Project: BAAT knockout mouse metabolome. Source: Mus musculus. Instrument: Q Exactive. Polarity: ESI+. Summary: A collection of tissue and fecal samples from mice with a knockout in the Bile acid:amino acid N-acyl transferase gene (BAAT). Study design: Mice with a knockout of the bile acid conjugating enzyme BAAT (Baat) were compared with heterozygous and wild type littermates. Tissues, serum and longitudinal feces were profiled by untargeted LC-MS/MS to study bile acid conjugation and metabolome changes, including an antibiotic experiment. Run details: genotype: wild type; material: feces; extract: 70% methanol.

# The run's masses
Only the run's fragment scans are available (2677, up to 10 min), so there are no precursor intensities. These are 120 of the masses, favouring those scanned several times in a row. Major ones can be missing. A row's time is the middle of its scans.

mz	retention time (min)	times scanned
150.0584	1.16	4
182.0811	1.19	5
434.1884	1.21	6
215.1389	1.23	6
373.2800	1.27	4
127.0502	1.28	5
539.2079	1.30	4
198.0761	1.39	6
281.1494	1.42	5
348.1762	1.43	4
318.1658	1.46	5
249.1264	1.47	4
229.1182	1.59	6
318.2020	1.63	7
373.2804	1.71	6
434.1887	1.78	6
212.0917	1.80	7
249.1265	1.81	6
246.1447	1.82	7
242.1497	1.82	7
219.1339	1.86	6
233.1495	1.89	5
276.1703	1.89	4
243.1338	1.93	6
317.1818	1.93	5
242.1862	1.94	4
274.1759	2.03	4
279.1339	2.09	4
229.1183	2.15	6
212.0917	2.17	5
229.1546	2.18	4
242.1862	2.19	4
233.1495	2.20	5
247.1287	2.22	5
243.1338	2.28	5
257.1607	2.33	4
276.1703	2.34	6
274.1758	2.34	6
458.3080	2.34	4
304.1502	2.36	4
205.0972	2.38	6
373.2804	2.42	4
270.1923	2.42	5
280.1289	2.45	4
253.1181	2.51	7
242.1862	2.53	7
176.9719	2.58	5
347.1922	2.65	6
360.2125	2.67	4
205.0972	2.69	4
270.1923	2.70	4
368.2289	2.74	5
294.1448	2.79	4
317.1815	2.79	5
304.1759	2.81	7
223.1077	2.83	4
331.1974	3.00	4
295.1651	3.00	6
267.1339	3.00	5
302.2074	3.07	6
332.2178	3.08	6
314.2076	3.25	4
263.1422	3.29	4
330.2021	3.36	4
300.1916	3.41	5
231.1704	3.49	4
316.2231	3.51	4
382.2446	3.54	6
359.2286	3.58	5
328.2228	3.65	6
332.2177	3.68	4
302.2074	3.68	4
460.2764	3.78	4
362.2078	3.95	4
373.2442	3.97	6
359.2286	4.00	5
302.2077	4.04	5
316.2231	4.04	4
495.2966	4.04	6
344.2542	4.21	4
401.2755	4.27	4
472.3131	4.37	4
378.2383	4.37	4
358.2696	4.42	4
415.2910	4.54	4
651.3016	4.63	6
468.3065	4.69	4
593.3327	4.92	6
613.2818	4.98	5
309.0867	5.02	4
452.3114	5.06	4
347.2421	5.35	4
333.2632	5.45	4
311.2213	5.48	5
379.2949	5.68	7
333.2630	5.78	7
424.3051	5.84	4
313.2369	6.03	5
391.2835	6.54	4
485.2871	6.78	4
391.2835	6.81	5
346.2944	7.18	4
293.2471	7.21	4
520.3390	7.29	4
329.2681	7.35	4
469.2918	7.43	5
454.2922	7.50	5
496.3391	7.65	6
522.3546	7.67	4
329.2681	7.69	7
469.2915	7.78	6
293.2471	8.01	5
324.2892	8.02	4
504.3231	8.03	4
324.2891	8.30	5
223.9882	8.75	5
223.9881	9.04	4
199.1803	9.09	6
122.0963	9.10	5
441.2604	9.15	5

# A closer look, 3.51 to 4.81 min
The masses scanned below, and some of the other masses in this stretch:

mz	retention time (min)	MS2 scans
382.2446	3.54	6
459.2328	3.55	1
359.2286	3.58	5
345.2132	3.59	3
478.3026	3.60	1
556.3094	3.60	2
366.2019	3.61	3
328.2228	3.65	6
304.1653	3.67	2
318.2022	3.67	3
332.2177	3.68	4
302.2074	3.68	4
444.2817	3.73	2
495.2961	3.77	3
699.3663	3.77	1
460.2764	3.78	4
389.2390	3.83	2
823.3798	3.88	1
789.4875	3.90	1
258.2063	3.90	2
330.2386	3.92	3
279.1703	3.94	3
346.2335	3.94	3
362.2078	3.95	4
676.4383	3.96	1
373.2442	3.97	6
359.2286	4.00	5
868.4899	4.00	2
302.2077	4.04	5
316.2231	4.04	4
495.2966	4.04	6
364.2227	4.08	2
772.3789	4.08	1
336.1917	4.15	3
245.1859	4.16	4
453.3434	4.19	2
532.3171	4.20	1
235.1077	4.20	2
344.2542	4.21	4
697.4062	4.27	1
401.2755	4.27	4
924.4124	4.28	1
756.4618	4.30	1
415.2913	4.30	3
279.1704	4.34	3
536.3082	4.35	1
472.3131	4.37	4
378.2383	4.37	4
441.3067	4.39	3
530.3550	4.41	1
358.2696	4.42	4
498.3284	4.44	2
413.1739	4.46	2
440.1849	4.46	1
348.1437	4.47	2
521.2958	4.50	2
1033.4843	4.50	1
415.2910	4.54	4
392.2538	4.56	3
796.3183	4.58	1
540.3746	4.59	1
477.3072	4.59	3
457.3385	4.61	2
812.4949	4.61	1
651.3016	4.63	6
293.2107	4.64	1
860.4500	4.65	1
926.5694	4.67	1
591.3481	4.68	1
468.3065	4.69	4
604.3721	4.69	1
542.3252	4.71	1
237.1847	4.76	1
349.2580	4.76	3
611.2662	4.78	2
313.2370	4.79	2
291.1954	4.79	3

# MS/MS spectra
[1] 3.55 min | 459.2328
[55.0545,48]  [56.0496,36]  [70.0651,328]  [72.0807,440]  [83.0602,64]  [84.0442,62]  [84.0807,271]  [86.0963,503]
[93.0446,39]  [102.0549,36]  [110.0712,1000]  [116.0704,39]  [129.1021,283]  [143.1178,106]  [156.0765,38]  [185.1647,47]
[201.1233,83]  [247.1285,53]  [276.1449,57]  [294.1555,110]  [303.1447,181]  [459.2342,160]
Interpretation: By mass alone: 143.1178 C7H15N2O+, 129.1021 C6H13N2O+, 110.0712 C5H8N3+, 86.0963 C5H12N+, 84.0807 C5H10N+, 84.0442 C4H6NO+, 83.0602 C4H7N2+, 72.0807 C4H10N+, 70.0651 C4H8N+. Possible markers: 110.0712 (histidine immonium), 86.0963 (leucine or isoleucine immonium), 84.0807 (lysine or pipecolate immonium).

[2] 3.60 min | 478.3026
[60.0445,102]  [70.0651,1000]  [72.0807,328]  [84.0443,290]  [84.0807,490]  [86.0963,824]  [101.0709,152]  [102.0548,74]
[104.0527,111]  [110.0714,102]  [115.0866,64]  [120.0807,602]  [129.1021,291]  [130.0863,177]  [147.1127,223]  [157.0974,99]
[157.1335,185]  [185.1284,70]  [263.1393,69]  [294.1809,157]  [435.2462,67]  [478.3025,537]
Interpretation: By mass alone: 157.1335 C8H17N2O+, 157.0974 C7H13N2O2+, 147.1127 C6H15N2O2+, 130.0863 C6H12NO2+, 129.1021 C6H13N2O+, 120.0807 C8H10N+, 115.0866 C5H11N2O+, 110.0714 C5H8N3+, 102.0548 C4H8NO2+, 101.0709 C4H9N2O+, 86.0963 C5H12N+, 84.0807 C5H10N+, 84.0443 C4H6NO+, 72.0807 C4H10N+, 70.0651 C4H8N+, 60.0445 C2H6NO+. Possible markers: 120.0807 (phenylalanine immonium), 86.0963 (leucine or isoleucine immonium), 84.0807 (lysine or pipecolate immonium). Tentative formulas, best first: C24H40N5O5+, score 0.09.

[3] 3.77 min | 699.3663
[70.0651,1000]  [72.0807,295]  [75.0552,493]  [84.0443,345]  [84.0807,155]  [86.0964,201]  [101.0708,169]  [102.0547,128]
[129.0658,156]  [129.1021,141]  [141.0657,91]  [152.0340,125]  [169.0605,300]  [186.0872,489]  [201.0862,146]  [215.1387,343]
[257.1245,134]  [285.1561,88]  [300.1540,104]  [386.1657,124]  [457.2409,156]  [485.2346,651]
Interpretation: By mass alone: 169.0605 C7H9N2O3+, 141.0657 C6H9N2O2+, 129.1021 C6H13N2O+, 129.0658 C5H9N2O2+, 102.0547 C4H8NO2+, 101.0708 C4H9N2O+, 86.0964 C5H12N+, 84.0807 C5H10N+, 84.0443 C4H6NO+, 75.0552 C2H7N2O+, 72.0807 C4H10N+, 70.0651 C4H8N+. Possible markers: 86.0964 (leucine or isoleucine immonium), 84.0807 (lysine or pipecolate immonium), 84.0443 (glutamate or glutamine fragment). Tentative formulas, best first: C39H48FN6O5+, score 0.26.

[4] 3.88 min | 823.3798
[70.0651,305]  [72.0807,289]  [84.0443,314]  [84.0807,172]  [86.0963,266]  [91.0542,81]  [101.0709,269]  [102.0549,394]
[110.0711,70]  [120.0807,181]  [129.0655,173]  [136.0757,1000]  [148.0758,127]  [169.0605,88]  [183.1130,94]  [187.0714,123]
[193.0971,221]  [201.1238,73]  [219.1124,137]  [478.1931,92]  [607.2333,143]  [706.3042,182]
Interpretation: By mass alone: 169.0605 C7H9N2O3+, 136.0757 C8H10NO+, 129.0655 C5H9N2O2+, 120.0807 C8H10N+, 110.0711 C5H8N3+, 102.0549 C4H8NO2+, 101.0709 C4H9N2O+, 91.0542 C7H7+, 86.0963 C5H12N+, 84.0807 C5H10N+, 84.0443 C4H6NO+, 72.0807 C4H10N+, 70.0651 C4H8N+. Possible markers: 136.0757 (tyrosine immonium), 120.0807 (phenylalanine immonium), 86.0963 (leucine or isoleucine immonium).

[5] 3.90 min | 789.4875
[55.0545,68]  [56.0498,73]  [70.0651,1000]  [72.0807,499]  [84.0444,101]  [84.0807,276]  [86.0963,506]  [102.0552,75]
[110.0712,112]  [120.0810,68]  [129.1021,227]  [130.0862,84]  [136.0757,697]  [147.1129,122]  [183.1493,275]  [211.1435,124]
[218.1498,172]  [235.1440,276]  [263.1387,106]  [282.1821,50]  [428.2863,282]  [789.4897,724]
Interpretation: By mass alone: 147.1129 C6H15N2O2+, 136.0757 C8H10NO+, 130.0862 C6H12NO2+, 129.1021 C6H13N2O+, 120.0810 C8H10N+, 110.0712 C5H8N3+, 102.0552 C4H8NO2+, 86.0963 C5H12N+, 84.0807 C5H10N+, 84.0444 C4H6NO+, 72.0807 C4H10N+, 70.0651 C4H8N+, 56.0498 C3H6N+, 55.0545 C4H7+. Possible markers: 136.0757 (tyrosine immonium), 86.0963 (leucine or isoleucine immonium), 84.0807 (lysine or pipecolate immonium).

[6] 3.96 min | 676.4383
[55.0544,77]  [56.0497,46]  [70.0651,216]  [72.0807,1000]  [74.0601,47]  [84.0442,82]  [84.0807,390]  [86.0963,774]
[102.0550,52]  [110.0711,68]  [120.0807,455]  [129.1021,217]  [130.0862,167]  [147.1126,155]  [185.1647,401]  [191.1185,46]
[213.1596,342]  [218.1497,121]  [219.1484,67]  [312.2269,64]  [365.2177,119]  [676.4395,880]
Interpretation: Likely formula C34H57N7O7 ([M+H]+, ion C34H58N7O7+). Estimated probability 1.00.
Assigned peaks: 55.0544 C4H7+; 56.0497 C3H6N+; 70.0651 C4H8N+; 72.0807 C4H10N+; 74.0601 C3H8NO+; 84.0442 C4H6NO+; 84.0807 C5H10N+; 86.0963 C5H12N+; 102.0550 C4H8NO2+; 110.0711 C5H8N3+; 120.0807 C8H10N+; 129.1021 C6H13N2O+; 130.0862 C6H12NO2+; 147.1126 C6H15N2O2+; 185.1647 C10H21N2O+; 191.1185 C11H15N2O+; 213.1596 C11H21N2O2+; 218.1497 C9H20N3O3+; 219.1484 C13H19N2O+; 365.2177 C18H29N4O4+; 676.4395 C34H58N7O7+ precursor

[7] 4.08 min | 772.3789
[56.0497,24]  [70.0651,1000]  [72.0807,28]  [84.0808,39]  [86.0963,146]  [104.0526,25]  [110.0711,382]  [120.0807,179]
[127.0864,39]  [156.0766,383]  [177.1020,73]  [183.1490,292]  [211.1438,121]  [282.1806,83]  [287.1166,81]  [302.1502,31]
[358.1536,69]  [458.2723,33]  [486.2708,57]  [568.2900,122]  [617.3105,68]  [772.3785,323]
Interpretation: Likely formula C36H53N9O8S ([M+H]+, ion C36H54N9O8S+). Estimated probability 0.94.
Assigned peaks: 70.0651 C4H8N+; 86.0963 C5H12N+; 110.0711 C5H8N3+; 120.0807 C8H10N+; 156.0766 C6H10N3O2+; 177.1020 C10H13N2O+; 183.1490 C10H19N2O+; 282.1806 C14H24N3O3+; 617.3105 C30H45N6O6S+; 772.3785 C36H54N9O8S+ precursor

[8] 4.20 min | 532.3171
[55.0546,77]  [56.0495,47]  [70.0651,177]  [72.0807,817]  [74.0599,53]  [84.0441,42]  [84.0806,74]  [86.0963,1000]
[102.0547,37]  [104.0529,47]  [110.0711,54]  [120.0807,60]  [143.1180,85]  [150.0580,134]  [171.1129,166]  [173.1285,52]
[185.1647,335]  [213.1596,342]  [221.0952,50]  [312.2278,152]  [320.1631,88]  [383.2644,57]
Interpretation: By mass alone: 173.1285 C8H17N2O2+, 171.1129 C8H15N2O2+, 143.1180 C7H15N2O+, 120.0807 C8H10N+, 110.0711 C5H8N3+, 86.0963 C5H12N+, 84.0806 C5H10N+, 74.0599 C3H8NO+, 72.0807 C4H10N+, 70.0651 C4H8N+, 55.0546 C4H7+. Possible markers: 86.0963 (leucine or isoleucine immonium), 70.0651 (proline immonium). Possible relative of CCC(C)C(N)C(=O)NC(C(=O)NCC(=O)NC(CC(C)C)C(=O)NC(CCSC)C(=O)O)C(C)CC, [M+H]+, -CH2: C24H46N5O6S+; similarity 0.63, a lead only.

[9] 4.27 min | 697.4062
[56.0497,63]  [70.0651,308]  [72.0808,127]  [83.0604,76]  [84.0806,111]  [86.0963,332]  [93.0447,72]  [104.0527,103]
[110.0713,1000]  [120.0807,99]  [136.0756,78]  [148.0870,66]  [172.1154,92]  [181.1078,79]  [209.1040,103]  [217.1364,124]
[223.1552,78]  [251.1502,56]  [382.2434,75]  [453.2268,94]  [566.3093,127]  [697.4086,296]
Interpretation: By mass alone: 148.0870 C8H10N3+, 136.0756 C8H10NO+, 120.0807 C8H10N+, 110.0713 C5H8N3+, 93.0447 C5H5N2+, 86.0963 C5H12N+, 84.0806 C5H10N+, 83.0604 C4H7N2+, 72.0808 C4H10N+, 70.0651 C4H8N+, 56.0497 C3H6N+. Possible markers: 110.0713 (histidine immonium), 86.0963 (leucine or isoleucine immonium), 70.0651 (proline immonium).

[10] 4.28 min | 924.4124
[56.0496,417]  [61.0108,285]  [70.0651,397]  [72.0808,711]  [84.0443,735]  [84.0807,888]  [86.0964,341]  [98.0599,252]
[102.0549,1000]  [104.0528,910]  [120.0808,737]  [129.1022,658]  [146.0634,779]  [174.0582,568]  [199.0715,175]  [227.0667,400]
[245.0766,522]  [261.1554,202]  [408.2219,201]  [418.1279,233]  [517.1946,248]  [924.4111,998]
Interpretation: By mass alone: 129.1022 C6H13N2O+, 120.0808 C8H10N+, 102.0549 C4H8NO2+, 98.0599 C5H8NO+, 86.0964 C5H12N+, 84.0807 C5H10N+, 84.0443 C4H6NO+, 72.0808 C4H10N+, 70.0651 C4H8N+, 56.0496 C3H6N+. Possible markers: 120.0808 (phenylalanine immonium), 86.0964 (leucine or isoleucine immonium), 84.0807 (lysine or pipecolate immonium).

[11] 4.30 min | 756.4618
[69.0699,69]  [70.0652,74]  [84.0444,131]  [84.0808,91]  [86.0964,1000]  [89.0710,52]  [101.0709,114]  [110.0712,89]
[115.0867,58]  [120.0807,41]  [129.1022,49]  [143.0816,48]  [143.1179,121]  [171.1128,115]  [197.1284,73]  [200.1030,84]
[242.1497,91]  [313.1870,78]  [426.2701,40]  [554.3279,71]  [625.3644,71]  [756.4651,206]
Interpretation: By mass alone: 171.1128 C8H15N2O2+, 143.1179 C7H15N2O+, 115.0867 C5H11N2O+, 110.0712 C5H8N3+, 101.0709 C4H9N2O+, 89.0710 C3H9N2O+, 86.0964 C5H12N+, 84.0808 C5H10N+, 84.0444 C4H6NO+, 70.0652 C4H8N+, 69.0699 C5H9+. Possible markers: 86.0964 (leucine or isoleucine immonium).

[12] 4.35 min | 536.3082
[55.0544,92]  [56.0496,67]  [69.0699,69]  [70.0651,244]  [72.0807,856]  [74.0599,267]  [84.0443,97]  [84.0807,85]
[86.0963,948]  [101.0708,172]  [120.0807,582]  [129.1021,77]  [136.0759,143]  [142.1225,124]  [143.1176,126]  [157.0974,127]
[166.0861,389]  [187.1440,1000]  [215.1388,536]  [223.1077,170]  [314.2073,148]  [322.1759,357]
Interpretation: Likely formula C26H41N5O7 ([M+H]+, ion C26H42N5O7+). Estimated probability 0.73.
Assigned peaks: 55.0544 C4H7+; 56.0496 C3H6N+; 69.0699 C5H9+; 70.0651 C4H8N+; 72.0807 C4H10N+; 74.0599 C3H8NO+; 84.0443 C4H6NO+; 84.0807 C5H10N+; 86.0963 C5H12N+; 101.0708 C4H9N2O+; 120.0807 C8H10N+; 129.1021 C6H13N2O+; 136.0759 C8H10NO+; 142.1225 C8H16NO+; 143.1176 C7H15N2O+; 157.0974 C7H13N2O2+; 166.0861 C9H12NO2+; 187.1440 C9H19N2O2+; 215.1388 C10H19N2O3+; 223.1077 C11H15N2O3+; 314.2073 C15H28N3O4+; 322.1759 C16H24N3O4+

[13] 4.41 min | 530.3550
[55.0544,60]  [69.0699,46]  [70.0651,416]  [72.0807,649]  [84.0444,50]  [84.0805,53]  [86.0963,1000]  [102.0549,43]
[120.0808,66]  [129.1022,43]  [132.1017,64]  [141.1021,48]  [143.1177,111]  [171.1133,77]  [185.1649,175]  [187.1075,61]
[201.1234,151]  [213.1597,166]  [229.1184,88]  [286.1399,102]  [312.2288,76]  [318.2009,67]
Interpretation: Tentative composition C25H48N5O7+. Estimated probability 0.52.
Assigned peaks: 55.0544 C4H7+; 69.0699 C5H9+; 70.0651 C4H8N+; 72.0807 C4H10N+; 84.0444 C4H6NO+; 84.0805 C5H10N+; 86.0963 C5H12N+; 102.0549 C4H8NO2+; 120.0808 C8H10N+; 129.1022 C6H13N2O+; 132.1017 C6H14NO2+; 141.1021 C7H13N2O+; 143.1177 C7H15N2O+; 171.1133 C8H15N2O2+; 185.1649 C10H21N2O+; 187.1075 C8H15N2O3+; 201.1234 C9H17N2O3+; 213.1597 C11H21N2O2+; 229.1184 C10H17N2O4+; 286.1399 C12H20N3O5+; 312.2288 C16H30N3O3+

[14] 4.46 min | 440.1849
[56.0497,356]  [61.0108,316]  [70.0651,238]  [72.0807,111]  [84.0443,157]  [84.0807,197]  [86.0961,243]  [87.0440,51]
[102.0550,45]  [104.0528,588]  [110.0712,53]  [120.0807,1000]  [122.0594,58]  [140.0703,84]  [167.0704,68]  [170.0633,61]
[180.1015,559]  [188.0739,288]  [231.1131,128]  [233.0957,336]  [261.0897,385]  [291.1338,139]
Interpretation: Likely formula C20H29N3O6S ([M+H]+, ion C20H30N3O6S+). Estimated probability 1.00.
Assigned peaks: 56.0497 C3H6N+; 61.0108 C2H5S+; 70.0651 C4H8N+; 72.0807 C4H10N+; 84.0443 C4H6NO+; 84.0807 C5H10N+; 86.0961 C5H12N+; 87.0440 C4H7O2+; 102.0550 C4H8NO2+; 104.0528 C4H10NS+; 110.0712 C5H8N3+; 120.0807 C8H10N+; 122.0594 C7H8NO+; 140.0703 C7H10NO2+; 167.0704 C9H11O3+; 170.0633 C8H12NOS+; 180.1015 C10H14NO2+; 188.0739 C8H14NO2S+; 231.1131 C13H15N2O2+; 261.0897 C10H17N2O4S+; 291.1338 C15H19N2O4+
Ranked candidates for C20H29N3O6S [M+H]+: COC(=O)C(Cc1ccccc1)NC(=O)C(CCC(=O)O)NC(=O)C(N)CCSC (in silico) 23%; other 77%

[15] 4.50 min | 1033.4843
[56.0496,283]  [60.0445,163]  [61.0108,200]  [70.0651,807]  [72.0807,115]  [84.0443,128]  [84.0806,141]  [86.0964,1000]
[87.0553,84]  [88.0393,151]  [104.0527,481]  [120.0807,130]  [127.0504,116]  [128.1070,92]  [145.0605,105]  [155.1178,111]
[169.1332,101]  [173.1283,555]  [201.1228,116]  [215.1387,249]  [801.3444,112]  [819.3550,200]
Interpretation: By mass alone: 173.1283 C8H17N2O2+, 169.1332 C9H17N2O+, 155.1178 C8H15N2O+, 145.0605 C5H9N2O3+, 128.1070 C7H14NO+, 127.0504 C5H7N2O2+, 120.0807 C8H10N+, 88.0393 C3H6NO2+, 87.0553 C3H7N2O+, 86.0964 C5H12N+, 84.0806 C5H10N+, 84.0443 C4H6NO+, 72.0807 C4H10N+, 70.0651 C4H8N+, 60.0445 C2H6NO+, 56.0496 C3H6N+. Possible markers: 86.0964 (leucine or isoleucine immonium), 70.0651 (proline immonium).

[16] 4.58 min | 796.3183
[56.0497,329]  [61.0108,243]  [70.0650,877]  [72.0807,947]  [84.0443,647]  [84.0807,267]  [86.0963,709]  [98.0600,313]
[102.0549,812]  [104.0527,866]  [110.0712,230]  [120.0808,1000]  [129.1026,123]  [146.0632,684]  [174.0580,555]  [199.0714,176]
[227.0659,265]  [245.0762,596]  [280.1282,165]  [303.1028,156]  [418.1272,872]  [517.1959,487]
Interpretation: By mass alone: 129.1026 C6H13N2O+, 120.0808 C8H10N+, 110.0712 C5H8N3+, 102.0549 C4H8NO2+, 98.0600 C5H8NO+, 86.0963 C5H12N+, 84.0807 C5H10N+, 84.0443 C4H6NO+, 72.0807 C4H10N+, 70.0650 C4H8N+, 56.0497 C3H6N+. Possible markers: 120.0808 (phenylalanine immonium), 110.0712 (histidine immonium), 86.0963 (leucine or isoleucine immonium).

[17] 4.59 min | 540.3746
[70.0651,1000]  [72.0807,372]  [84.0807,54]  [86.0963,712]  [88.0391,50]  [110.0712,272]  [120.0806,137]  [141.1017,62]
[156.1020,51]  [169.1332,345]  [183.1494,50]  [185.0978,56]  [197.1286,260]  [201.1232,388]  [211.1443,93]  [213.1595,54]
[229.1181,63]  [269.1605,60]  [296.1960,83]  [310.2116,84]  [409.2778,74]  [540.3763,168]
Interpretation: Likely formula C27H49N5O6 ([M+H]+, ion C27H50N5O6+). Estimated probability 0.78.
Assigned peaks: 70.0651 C4H8N+; 72.0807 C4H10N+; 84.0807 C5H10N+; 86.0963 C5H12N+; 88.0391 C3H6NO2+; 110.0712 C5H8N3+; 120.0806 C8H10N+; 141.1017 C7H13N2O+; 156.1020 C8H14NO2+; 169.1332 C9H17N2O+; 183.1494 C10H19N2O+; 197.1286 C10H17N2O2+; 201.1232 C9H17N2O3+; 211.1443 C11H19N2O2+; 213.1595 C11H21N2O2+; 229.1181 C10H17N2O4+; 269.1605 C12H21N4O3+; 296.1960 C15H26N3O3+; 310.2116 C16H28N3O3+; 540.3763 C27H50N5O6+ precursor
Ranked candidates for C27H49N5O6 [M+H]+: CCC(C)C(NC(=O)C(CC(C)C)NC(=O)C(NC(=O)C1CCCN1C(=O)C(N)C(C)C)C(C)C)C(=O)O (in silico) 12%; CCC(C)C(NC(=O)C(CC(C)C)NC(=O)C(N)C(C)C)C(=O)NC(C(=O)N1CCCC1C(=O)O)C(C)C 6%; other 82%

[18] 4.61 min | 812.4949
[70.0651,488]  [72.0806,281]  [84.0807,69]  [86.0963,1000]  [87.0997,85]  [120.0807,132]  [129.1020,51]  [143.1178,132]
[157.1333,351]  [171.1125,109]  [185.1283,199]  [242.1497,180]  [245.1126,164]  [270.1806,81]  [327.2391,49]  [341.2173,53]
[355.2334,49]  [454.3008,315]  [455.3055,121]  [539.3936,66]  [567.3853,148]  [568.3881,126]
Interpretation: Likely formula C38H66N8O11 ([M+H]+, ion C38H67N8O11+). What was isolated is the M+1 isotope of that ion. Estimated probability 0.87.

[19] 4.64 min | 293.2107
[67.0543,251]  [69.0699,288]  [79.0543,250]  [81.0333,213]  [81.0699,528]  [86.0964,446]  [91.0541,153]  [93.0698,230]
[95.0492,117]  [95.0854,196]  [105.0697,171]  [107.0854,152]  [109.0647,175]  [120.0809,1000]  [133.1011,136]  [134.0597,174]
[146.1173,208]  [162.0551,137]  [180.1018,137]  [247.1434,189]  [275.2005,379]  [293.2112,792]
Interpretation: Losses from the precursor: H2O to 275.2005. By mass alone: 133.1011 C10H13+, 109.0647 C7H9O+, 107.0854 C8H11+, 105.0697 C8H9+, 95.0854 C7H11+, 95.0492 C6H7O+, 93.0698 C7H9+, 91.0541 C7H7+, 86.0964 C5H12N+, 81.0699 C6H9+, 81.0333 C5H5O+, 79.0543 C6H7+, 69.0699 C5H9+, 67.0543 C5H7+. Possible markers: 91.0541 (benzyl or tropylium), 86.0964 (leucine or isoleucine immonium).

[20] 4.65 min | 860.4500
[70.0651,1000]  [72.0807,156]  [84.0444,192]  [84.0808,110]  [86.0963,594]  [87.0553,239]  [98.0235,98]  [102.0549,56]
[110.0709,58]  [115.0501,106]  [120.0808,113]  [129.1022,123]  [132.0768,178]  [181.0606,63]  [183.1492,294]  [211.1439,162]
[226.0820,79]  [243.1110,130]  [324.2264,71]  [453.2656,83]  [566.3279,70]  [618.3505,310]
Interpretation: By mass alone: 129.1022 C6H13N2O+, 120.0808 C8H10N+, 115.0501 C4H7N2O2+, 110.0709 C5H8N3+, 102.0549 C4H8NO2+, 98.0235 C4H4NO2+, 87.0553 C3H7N2O+, 86.0963 C5H12N+, 84.0808 C5H10N+, 84.0444 C4H6NO+, 72.0807 C4H10N+, 70.0651 C4H8N+. Possible markers: 86.0963 (leucine or isoleucine immonium), 84.0444 (glutamate or glutamine fragment), 70.0651 (proline immonium).

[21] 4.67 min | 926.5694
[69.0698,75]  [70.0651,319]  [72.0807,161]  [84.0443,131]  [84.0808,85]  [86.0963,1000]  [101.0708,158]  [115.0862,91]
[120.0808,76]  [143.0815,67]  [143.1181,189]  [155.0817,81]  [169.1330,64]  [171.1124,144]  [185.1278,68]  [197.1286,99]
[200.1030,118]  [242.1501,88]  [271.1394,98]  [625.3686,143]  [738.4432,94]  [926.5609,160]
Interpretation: By mass alone: 171.1124 C8H15N2O2+, 169.1330 C9H17N2O+, 155.0817 C7H11N2O2+, 143.1181 C7H15N2O+, 143.0815 C6H11N2O2+, 120.0808 C8H10N+, 115.0862 C5H11N2O+, 101.0708 C4H9N2O+, 86.0963 C5H12N+, 84.0808 C5H10N+, 84.0443 C4H6NO+, 72.0807 C4H10N+, 70.0651 C4H8N+, 69.0698 C5H9+. Possible markers: 86.0963 (leucine or isoleucine immonium), 70.0651 (proline immonium).

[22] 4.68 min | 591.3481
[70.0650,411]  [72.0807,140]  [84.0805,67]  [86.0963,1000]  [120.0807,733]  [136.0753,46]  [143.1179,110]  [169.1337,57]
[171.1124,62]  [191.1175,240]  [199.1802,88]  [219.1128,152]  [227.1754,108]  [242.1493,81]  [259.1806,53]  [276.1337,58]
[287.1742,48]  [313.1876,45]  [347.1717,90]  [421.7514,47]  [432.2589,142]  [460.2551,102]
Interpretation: [M+H]+ of C29H46N6O7; a weak lead is CCC(C)C(NC(=O)C(C)NC(=O)C(Cc1ccccc1)NC(=O)CNC(=O)C(C)N)C(=O)NC(CC(C)C)C(=O)O or something close to it. Estimated probability 0.52.
Assigned peaks: 70.0650 C4H8N+; 72.0807 C4H10N+; 84.0805 C5H10N+; 86.0963 C5H12N+; 120.0807 C8H10N+; 136.0753 C8H10NO+; 143.1179 C7H15N2O+; 169.1337 C9H17N2O+; 171.1124 C8H15N2O2+; 191.1175 C11H15N2O+; 199.1802 C11H23N2O+; 219.1128 C12H15N2O2+; 227.1754 C12H23N2O2+; 242.1493 C11H20N3O3+; 259.1806 C16H23N2O+; 276.1337 C14H18N3O3+; 313.1876 C14H25N4O4+; 347.1717 C17H23N4O4+; 432.2589 C22H34N5O4+; 460.2551 C23H34N5O5+

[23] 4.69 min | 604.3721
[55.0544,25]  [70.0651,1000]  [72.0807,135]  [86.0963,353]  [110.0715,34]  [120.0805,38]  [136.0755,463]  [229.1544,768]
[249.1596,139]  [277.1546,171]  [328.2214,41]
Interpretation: [M+H]+ of C31H49N5O7; a weak lead is CCC(C)C(NC(=O)C(N)Cc1ccc(O)cc1)C(=O)NC(C(=O)N1CCCC1C(=O)NC(CC(C)C)C(=O)O)C(C)C or something close to it. Estimated probability 0.52.
Assigned peaks: 70.0651 C4H8N+; 72.0807 C4H10N+; 86.0963 C5H12N+; 136.0755 C8H10NO+; 229.1544 C11H21N2O3+; 249.1596 C14H21N2O2+; 277.1546 C15H21N2O3+
Ranked candidates for C31H49N5O7 [M+H]+: CCC(C)C(NC(=O)C(N)Cc1ccc(O)cc1)C(=O)NC(C(=O)N1CCCC1C(=O)NC(CC(C)C)C(=O)O)C(C)C 10%; other 90%

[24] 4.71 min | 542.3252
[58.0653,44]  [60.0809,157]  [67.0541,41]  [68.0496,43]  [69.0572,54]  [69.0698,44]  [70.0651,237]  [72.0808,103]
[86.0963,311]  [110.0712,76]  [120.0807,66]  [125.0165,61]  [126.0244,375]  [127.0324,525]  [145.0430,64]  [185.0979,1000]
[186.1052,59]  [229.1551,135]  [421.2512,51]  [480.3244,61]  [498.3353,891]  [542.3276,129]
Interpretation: Losses from the precursor: CO2 to 498.3353. By mass alone: 120.0807 C8H10N+, 110.0712 C5H8N3+, 86.0963 C5H12N+, 72.0808 C4H10N+, 70.0651 C4H8N+, 60.0809 C3H10N+. Possible markers: 86.0963 (leucine or isoleucine immonium), 70.0651 (proline immonium).

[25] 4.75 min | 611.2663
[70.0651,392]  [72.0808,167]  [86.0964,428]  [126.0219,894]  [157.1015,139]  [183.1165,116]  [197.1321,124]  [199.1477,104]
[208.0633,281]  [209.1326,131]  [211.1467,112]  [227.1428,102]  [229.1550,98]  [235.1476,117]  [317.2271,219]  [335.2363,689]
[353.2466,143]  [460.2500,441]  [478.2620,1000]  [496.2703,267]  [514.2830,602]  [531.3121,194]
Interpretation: Likely formula C26H43NO10S2 ([M+NH4]+, ion C26H47N2O10S2+). Estimated probability 0.79.
Assigned peaks: 70.0651 C4H8N+; 72.0808 C4H10N+; 86.0964 C5H12N+; 126.0219 C2H8NO3S+; 157.1015 C12H13+; 183.1165 C14H15+; 197.1321 C15H17+; 199.1477 C15H19+; 208.0633 C7H14NO4S+; 227.1428 C16H19O+; 229.1550 C11H21N2O3+; 317.2271 C24H29+; 460.2500 C23H40O7S+•; 514.2830 C26H44NO7S+

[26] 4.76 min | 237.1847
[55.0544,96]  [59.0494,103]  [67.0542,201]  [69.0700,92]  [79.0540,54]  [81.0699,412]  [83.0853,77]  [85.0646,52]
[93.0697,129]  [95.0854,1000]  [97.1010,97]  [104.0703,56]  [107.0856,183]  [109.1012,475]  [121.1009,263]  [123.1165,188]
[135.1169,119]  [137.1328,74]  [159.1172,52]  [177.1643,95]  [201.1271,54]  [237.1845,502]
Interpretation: Likely formula C15H24O2 ([M+H]+, ion C15H25O2+). Estimated probability 0.85.
Assigned peaks: 55.0544 C4H7+; 59.0494 C3H7O+; 67.0542 C5H7+; 69.0700 C5H9+; 79.0540 C6H7+; 81.0699 C6H9+; 83.0853 C6H11+; 85.0646 C5H9O+; 93.0697 C7H9+; 95.0854 C7H11+; 97.1010 C7H13+; 107.0856 C8H11+; 109.1012 C8H13+; 121.1009 C9H13+; 123.1165 C9H15+; 135.1169 C10H15+; 137.1328 C10H17+; 159.1172 C12H15+; 177.1643 C13H21+; 237.1845 C15H25O2+ precursor

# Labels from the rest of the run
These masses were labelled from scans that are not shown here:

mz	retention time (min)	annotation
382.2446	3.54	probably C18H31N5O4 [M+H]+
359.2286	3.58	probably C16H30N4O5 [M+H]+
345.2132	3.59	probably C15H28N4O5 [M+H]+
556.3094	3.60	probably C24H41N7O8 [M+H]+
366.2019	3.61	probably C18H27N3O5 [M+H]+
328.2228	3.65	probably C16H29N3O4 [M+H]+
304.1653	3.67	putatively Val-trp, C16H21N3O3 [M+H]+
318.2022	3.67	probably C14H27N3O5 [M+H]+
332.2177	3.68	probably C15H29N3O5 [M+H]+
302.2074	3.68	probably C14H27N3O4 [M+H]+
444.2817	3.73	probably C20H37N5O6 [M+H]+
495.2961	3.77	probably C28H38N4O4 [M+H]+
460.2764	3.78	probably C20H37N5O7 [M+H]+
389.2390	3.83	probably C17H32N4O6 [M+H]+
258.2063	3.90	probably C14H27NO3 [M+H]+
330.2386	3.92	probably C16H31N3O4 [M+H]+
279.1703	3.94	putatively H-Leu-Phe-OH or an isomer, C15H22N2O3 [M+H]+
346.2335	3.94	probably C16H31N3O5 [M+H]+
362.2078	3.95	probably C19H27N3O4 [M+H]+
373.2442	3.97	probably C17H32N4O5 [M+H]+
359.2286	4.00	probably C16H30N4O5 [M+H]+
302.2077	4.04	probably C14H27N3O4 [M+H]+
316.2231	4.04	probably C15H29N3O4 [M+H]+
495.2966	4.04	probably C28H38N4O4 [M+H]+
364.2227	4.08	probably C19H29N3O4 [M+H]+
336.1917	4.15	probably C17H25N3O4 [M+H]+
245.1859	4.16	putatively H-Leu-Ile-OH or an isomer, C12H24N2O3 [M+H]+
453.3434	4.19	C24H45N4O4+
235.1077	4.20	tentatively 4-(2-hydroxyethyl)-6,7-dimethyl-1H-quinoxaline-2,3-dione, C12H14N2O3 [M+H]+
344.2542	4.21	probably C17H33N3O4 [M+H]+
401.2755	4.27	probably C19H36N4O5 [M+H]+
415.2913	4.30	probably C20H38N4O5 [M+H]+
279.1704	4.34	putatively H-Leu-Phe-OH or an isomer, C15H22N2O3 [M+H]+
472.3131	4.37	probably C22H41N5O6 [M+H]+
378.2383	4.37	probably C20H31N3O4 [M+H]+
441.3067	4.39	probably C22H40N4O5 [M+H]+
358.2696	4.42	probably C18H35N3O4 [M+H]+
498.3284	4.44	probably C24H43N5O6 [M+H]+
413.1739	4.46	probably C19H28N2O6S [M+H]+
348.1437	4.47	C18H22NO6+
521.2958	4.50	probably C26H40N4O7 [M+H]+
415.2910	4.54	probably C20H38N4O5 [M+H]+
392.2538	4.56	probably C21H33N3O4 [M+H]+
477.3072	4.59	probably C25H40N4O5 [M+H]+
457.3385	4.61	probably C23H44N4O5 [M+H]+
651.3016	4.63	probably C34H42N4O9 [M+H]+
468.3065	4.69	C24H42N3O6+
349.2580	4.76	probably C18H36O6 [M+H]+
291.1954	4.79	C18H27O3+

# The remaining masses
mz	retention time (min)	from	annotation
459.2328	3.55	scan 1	unknown
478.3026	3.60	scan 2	unknown
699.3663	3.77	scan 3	unknown
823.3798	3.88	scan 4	unknown
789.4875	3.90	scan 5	unknown
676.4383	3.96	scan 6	probably C34H57N7O7 [M+H]+
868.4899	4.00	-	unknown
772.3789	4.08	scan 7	probably C36H53N9O8S [M+H]+
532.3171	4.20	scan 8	unknown
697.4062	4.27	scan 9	unknown
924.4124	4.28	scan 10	unknown
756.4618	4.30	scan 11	unknown
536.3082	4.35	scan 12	probably C26H41N5O7 [M+H]+
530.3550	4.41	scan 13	tentatively C25H48N5O7+
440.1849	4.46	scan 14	probably C20H29N3O6S [M+H]+
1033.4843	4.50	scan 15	unknown
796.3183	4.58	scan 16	unknown
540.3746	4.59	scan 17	probably C27H49N5O6 [M+H]+
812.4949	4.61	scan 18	perhaps an isotope peak of C38H67N8O11+
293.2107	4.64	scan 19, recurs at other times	unknown (perhaps background, or a peak's tail)
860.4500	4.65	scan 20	unknown
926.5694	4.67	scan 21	unknown
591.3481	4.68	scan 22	tentatively CCC(C)C(NC(=O)C(C)NC(=O)C(Cc1ccccc1)NC(=O)CNC(=O)C(C)N)C(=O)NC(CC(C)C)C(=O)O or an isomer, C29H46N6O7 [M+H]+
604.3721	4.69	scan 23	tentatively CCC(C)C(NC(=O)C(N)Cc1ccc(O)cc1)C(=O)NC(C(=O)N1CCCC1C(=O)NC(CC(C)C)C(=O)O)C(C)C or an isomer, C31H49N5O7 [M+H]+
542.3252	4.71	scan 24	unknown
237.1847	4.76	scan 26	probably C15H24O2 [M+H]+
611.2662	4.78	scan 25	probably C26H43NO10S2 [M+NH4]+
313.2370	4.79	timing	probably [M+H-2H2O]+ of the molecule that gives 349.2580 (C18H36O6)

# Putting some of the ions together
- At 4.76 min, 2 masses probably come from one molecule, C18H36O6: 349.2580 [M+H]+ and 313.2370 [M+H-2H2O]+.